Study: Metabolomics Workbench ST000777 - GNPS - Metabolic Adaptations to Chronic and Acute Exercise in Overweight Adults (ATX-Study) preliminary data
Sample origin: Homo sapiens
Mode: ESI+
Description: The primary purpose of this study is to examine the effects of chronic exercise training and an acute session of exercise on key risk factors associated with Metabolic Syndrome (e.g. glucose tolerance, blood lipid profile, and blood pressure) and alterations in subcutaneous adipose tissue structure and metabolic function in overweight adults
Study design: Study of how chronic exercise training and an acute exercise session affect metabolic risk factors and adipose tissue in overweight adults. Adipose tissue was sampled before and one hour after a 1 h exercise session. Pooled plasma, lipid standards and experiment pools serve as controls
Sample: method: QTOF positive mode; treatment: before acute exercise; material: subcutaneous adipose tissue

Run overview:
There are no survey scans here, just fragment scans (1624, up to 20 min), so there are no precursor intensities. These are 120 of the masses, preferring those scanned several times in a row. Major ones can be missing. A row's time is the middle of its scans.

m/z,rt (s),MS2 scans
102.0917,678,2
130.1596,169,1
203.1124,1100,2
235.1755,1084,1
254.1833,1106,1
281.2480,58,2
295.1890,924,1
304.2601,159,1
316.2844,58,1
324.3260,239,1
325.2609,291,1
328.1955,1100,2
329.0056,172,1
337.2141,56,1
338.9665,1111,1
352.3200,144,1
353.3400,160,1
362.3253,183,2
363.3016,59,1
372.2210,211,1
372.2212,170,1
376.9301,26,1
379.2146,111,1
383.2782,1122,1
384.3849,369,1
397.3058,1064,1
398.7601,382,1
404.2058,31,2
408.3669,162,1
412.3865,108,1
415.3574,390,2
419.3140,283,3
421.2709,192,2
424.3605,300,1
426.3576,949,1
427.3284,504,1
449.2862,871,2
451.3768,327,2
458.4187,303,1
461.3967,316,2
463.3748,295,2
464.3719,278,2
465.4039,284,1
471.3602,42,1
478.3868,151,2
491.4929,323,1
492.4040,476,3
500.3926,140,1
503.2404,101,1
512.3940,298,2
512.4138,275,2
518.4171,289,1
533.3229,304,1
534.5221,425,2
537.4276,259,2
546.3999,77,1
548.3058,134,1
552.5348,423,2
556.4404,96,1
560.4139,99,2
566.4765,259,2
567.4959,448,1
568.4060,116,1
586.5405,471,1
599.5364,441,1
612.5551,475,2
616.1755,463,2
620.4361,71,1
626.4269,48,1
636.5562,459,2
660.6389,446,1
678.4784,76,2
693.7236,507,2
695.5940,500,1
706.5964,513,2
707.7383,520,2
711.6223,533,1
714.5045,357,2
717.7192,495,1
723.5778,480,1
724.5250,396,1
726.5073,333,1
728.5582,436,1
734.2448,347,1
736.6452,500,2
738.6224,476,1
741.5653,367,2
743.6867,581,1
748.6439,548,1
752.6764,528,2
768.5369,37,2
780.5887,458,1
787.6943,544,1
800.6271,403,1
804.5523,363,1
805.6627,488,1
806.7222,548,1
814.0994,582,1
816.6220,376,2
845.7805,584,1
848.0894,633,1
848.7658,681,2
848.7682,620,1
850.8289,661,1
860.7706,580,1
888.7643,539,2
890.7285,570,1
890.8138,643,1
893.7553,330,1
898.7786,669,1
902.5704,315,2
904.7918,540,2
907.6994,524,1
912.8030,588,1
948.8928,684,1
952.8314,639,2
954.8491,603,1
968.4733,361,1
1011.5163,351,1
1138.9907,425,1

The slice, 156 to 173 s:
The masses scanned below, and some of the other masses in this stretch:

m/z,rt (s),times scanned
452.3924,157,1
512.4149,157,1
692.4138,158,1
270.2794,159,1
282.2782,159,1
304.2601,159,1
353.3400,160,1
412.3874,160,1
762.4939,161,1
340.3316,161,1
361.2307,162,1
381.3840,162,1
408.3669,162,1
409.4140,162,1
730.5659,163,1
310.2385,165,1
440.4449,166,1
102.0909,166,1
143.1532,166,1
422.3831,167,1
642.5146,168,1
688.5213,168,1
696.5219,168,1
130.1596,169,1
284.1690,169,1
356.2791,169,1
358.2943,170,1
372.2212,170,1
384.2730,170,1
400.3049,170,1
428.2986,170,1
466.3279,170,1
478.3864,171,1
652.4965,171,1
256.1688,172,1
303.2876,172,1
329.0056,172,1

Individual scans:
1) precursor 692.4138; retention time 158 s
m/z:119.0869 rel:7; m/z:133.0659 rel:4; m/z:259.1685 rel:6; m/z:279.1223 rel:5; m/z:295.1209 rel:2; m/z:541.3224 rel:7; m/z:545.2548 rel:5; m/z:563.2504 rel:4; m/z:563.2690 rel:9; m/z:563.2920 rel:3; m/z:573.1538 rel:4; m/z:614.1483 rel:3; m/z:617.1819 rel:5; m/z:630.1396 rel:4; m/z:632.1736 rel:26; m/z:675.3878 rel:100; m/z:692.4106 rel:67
Neutral losses: NH3 to 675.3878. By mass alone: 119.0869 C9H11+. Ranked ion formulas (unconfirmed): C41H58NO8+ 0.29. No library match.

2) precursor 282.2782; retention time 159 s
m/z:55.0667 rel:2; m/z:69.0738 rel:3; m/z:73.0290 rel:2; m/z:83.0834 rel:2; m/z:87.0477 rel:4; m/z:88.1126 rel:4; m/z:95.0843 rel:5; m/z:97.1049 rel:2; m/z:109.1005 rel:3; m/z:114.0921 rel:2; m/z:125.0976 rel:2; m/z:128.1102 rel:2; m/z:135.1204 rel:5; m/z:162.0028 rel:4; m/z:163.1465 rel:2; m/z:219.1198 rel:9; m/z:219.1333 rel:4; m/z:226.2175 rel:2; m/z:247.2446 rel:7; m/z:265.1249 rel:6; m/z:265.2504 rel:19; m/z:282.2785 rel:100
Composition C18H36NO+; not identified further.

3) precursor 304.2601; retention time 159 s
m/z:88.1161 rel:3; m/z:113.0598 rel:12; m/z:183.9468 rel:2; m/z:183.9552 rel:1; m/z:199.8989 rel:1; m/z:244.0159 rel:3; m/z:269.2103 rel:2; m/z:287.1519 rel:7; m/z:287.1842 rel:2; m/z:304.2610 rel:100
Composition C18H35NNaO+; not identified further. This ion alone may not settle the call.

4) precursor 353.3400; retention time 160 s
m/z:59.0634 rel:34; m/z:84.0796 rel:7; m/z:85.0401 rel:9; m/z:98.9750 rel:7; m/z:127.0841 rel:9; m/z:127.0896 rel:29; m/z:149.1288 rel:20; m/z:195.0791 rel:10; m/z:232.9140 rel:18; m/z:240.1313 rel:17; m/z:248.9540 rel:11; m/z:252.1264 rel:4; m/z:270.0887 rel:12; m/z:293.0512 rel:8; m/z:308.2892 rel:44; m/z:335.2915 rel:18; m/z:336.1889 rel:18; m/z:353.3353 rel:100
By mass alone: 85.0401 C3H5N2O+, 84.0796 C5H10N+. Often a marker: 84.0796 (lysine or pipecolate immonium); isomers are possible. No formula scored well. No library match.

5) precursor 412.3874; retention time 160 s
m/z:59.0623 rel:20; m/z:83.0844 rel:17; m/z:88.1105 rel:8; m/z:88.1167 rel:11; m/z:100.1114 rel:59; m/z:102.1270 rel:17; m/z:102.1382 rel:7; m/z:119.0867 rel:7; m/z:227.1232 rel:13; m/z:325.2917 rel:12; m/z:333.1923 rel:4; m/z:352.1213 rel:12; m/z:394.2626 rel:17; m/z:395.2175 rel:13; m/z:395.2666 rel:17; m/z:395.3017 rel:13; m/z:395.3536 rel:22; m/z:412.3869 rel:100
By mass alone: 119.0867 C9H11+, 102.1270 C6H16N+, 100.1114 C6H14N+, 83.0844 C6H11+. No formula scored well. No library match.

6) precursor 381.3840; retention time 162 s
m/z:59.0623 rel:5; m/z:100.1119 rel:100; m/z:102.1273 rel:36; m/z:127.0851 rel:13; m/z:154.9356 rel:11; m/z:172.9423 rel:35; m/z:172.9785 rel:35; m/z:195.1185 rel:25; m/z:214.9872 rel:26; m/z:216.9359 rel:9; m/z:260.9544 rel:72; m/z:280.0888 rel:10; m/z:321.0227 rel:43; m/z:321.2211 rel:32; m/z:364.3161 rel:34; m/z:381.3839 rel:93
By mass alone: 102.1273 C6H16N+, 100.1119 C6H14N+. No formula scored well. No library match.

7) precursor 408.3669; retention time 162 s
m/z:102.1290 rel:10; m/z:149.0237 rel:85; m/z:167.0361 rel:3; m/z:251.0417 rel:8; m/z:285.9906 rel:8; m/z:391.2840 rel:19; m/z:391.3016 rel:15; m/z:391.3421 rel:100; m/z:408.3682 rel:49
Tentatively 2-[2-[2-(2-tetradecoxyethoxy)ethoxy]ethoxy]ethanol, CCCCCCCCCCCCCCOCCOCCOCCOCCO or a related isomer (C22H46O5, [M+NH4]+).

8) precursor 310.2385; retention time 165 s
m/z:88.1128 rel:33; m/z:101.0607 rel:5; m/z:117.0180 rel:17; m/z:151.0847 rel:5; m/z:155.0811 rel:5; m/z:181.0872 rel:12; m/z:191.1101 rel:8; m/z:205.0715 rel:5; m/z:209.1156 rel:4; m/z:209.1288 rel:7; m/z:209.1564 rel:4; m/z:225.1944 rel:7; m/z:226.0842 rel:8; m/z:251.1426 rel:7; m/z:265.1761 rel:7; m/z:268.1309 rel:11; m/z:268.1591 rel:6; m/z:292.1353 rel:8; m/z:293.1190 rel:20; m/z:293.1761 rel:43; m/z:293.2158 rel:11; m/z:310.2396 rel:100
By mass alone: 101.0607 C5H9O2+, 88.1128 C5H14N+. No formula scored well. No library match.

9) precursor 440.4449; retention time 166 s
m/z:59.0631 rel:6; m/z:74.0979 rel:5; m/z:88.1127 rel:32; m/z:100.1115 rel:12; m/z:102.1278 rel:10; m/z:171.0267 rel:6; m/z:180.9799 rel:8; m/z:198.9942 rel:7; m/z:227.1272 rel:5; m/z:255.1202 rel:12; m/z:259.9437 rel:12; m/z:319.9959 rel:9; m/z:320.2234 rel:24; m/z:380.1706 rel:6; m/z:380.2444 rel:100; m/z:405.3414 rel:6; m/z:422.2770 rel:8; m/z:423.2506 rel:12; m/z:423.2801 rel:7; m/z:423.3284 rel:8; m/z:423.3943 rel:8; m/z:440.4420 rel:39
By mass alone: 102.1278 C6H16N+, 100.1115 C6H14N+, 88.1127 C5H14N+. No formula scored well. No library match.

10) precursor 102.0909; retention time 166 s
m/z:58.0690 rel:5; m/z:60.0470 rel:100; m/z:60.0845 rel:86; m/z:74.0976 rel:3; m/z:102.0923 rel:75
Ion formula probably C5H12NO+.

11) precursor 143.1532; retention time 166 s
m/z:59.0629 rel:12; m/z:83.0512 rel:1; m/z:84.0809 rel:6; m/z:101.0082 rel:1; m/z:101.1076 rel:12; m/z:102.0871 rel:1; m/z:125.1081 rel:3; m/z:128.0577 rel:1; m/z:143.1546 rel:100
Ion C8H19N2+, likely [M+H]+ of C8H18N2; structure open. (p = 0.84). Likely class: Organonitrogen compounds.
Structure candidates for C8H18N2 [M+H]+, most likely first:
N,N'-di(propan-2-yl)ethene-1,2-diamine, CC(C)NC=CNC(C)C 0.06
N,N'-di(propan-2-yl)ethanimidamide, CC(=NC(C)C)NC(C)C 0.06
something else 0.88
Fragment ions:
143.1546 C8H19N2+ precursor
101.1076 C5H13N2+ (loss of C3H6)
84.0809 C5H10N+ (loss of C3H9N)

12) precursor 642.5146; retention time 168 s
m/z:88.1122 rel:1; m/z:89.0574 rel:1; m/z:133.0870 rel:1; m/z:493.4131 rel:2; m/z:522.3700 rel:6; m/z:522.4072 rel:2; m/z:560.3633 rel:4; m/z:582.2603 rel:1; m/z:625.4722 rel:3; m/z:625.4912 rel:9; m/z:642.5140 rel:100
Composition C33H72NO10+; not identified further. This scan alone may not settle the call.

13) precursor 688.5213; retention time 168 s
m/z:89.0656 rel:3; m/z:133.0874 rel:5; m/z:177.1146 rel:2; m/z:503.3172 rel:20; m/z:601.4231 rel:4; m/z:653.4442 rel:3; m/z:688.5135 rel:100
Ranked ion formulas (unconfirmed): C38H75NO7P+ 0.13. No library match.

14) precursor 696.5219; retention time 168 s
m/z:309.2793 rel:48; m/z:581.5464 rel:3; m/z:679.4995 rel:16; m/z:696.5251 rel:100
Tentatively CCCCCCCCC=CCCCCCCCC(=O)OCCOCCOCCOCCOCCOCCOCCOCCOCCO or a related isomer (C36H70O11, [M+NH4]+). (p = 0.59). Likely class: Fatty Acyls.
Fragment ions:
696.5251 C36H74NO11+ precursor
679.4995 C36H71O11+ (loss of NH3)
309.2793 C20H37O2+

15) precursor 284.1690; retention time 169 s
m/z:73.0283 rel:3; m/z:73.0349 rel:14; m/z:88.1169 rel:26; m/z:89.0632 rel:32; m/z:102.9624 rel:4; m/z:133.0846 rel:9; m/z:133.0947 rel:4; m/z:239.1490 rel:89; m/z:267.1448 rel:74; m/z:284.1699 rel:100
Neutral losses: NH3 to 267.1448, CH3NO to 239.1490. No formula scored well. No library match.

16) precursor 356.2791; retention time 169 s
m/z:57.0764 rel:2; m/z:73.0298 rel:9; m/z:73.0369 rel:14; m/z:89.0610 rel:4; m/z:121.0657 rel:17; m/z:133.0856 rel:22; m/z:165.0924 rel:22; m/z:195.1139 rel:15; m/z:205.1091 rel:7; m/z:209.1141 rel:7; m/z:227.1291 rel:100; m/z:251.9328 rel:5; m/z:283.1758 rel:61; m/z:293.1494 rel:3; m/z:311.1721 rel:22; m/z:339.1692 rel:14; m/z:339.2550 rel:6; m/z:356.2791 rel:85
Tentatively CC(C)(C)CC(C)(C)c1ccc(OCCOCCOCCO)cc1 or a related isomer (C20H34O4, [M+NH4]+). (p = 0.52).
Structure candidates for C20H34O4 [M+NH4]+, most likely first:
CC(C)(C)CC(C)(C)c1ccc(OCCOCCOCCO)cc1 0.40
something else 0.60
Fragment ions:
356.2791 C20H38NO4+ precursor
339.2550 C20H35O4+ (loss of NH3)
227.1291 C12H19O4+ (loss of C8H19N)
165.0924 C10H13O2+
121.0657 C8H9O+
73.0298 C3H5O2+

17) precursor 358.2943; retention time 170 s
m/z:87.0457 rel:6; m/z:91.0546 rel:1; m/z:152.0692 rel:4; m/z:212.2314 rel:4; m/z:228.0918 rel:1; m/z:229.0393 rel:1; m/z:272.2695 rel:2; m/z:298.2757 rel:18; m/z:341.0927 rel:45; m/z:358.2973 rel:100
Ion formula probably C20H40NO4+.

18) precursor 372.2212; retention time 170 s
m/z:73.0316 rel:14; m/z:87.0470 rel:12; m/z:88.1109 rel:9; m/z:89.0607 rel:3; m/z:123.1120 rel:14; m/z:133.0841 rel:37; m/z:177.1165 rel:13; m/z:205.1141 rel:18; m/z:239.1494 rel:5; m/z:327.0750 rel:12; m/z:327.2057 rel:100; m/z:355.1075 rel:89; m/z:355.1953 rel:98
Neutral losses: NH3 to 355.1953. By mass alone: 88.1109 C5H14N+. No formula scored well. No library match.

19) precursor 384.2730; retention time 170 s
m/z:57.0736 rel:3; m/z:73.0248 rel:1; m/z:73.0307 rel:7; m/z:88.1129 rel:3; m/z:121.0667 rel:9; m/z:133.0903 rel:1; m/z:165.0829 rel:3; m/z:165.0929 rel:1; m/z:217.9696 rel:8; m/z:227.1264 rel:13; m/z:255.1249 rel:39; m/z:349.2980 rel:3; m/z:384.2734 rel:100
By mass alone: 88.1129 C5H14N+. Ranked ion formulas (unconfirmed): C21H38NO5+ 0.35. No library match.

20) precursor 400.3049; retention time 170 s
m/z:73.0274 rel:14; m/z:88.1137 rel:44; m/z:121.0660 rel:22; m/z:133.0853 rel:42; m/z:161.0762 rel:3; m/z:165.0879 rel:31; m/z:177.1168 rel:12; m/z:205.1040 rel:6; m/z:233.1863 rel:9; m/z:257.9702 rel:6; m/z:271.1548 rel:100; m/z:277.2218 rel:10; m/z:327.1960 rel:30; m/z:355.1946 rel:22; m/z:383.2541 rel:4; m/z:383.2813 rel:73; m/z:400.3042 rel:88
[M+NH4]+ of C22H38O5; best candidate, uncertain: Triton X-45(n=4), CC(C)(C)CC(C)(C)c1ccc(OCCOCCOCCOCCO)cc1. This scan alone may not settle the call. (p = 0.69).
Structure candidates for C22H38O5 [M+NH4]+, most likely first:
Triton X-45(n=4), CC(C)(C)CC(C)(C)c1ccc(OCCOCCOCCOCCO)cc1 0.69
something else 0.31
Fragment ions:
400.3042 C22H42NO5+ precursor
383.2813 C22H39O5+ (loss of NH3)
271.1548 C14H23O5+ (loss of C8H19N)
121.0660 C8H9O+
73.0274 C3H5O2+

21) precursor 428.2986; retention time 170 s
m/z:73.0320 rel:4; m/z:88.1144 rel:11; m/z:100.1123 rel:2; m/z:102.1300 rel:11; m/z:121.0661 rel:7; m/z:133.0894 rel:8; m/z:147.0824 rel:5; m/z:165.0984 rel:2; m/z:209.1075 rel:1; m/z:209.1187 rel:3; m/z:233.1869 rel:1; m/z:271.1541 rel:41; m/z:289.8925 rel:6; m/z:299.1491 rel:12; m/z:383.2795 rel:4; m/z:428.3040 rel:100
Neutral losses: CH3NO to 383.2795. By mass alone: 121.0661 C8H9O+. No formula scored well. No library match.

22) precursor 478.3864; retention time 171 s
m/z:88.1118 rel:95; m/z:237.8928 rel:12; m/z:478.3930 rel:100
Ion formula probably C29H52NO4+. This scan alone may not settle the call. (p = 0.81).
Fragment ions:
478.3930 C29H52NO4+ precursor
88.1118 C5H14N+

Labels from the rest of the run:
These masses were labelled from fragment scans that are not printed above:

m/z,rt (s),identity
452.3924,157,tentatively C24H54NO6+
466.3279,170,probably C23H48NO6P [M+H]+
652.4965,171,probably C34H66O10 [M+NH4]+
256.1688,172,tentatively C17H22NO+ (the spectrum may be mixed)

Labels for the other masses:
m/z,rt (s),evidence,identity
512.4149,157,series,"probably an ethoxylated polymer, one of a series 44.026 Da apart in neutral mass"
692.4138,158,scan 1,unknown
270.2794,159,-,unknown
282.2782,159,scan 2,probably C18H36NO+
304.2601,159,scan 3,probably C18H35NNaO+
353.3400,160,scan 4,unknown
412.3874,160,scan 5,unknown
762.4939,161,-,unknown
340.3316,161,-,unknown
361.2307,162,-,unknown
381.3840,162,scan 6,unknown
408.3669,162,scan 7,"tentatively 2-[2-[2-(2-tetradecoxyethoxy)ethoxy]ethoxy]ethanol or an isomer, C22H46O5 [M+NH4]+, usually a lab contaminant"
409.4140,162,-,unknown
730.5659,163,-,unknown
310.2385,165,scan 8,unknown
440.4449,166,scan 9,unknown
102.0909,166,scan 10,tentatively C5H12NO+
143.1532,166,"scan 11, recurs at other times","probably C8H18N2 [M+H]+ (perhaps background, or a peak's tail)"
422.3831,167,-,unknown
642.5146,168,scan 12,probably C33H72NO10+
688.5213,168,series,"probably an ethoxylated polymer, one of a series 44.026 Da apart in neutral mass"
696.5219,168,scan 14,"tentatively CCCCCCCCC=CCCCCCCCC(=O)OCCOCCOCCOCCOCCOCCOCCOCCOCCO or an isomer, C36H70O11 [M+NH4]+, usually a lab contaminant"
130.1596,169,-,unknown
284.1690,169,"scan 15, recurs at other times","unknown (perhaps background, or a peak's tail)"
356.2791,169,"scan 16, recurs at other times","tentatively CC(C)(C)CC(C)(C)c1ccc(OCCOCCOCCO)cc1 or an isomer, C20H34O4 [M+NH4]+, usually a lab contaminant (perhaps background, or a peak's tail)"
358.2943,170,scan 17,tentatively C20H40NO4+
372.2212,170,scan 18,unknown
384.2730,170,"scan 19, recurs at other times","unknown (perhaps background, or a peak's tail)"
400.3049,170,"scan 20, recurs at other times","tentatively Triton X-45(n=4), C22H38O5 [M+NH4]+, usually a lab contaminant (perhaps background, or a peak's tail)"
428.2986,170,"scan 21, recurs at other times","unknown (perhaps background, or a peak's tail)"
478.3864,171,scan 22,tentatively C29H52NO4+
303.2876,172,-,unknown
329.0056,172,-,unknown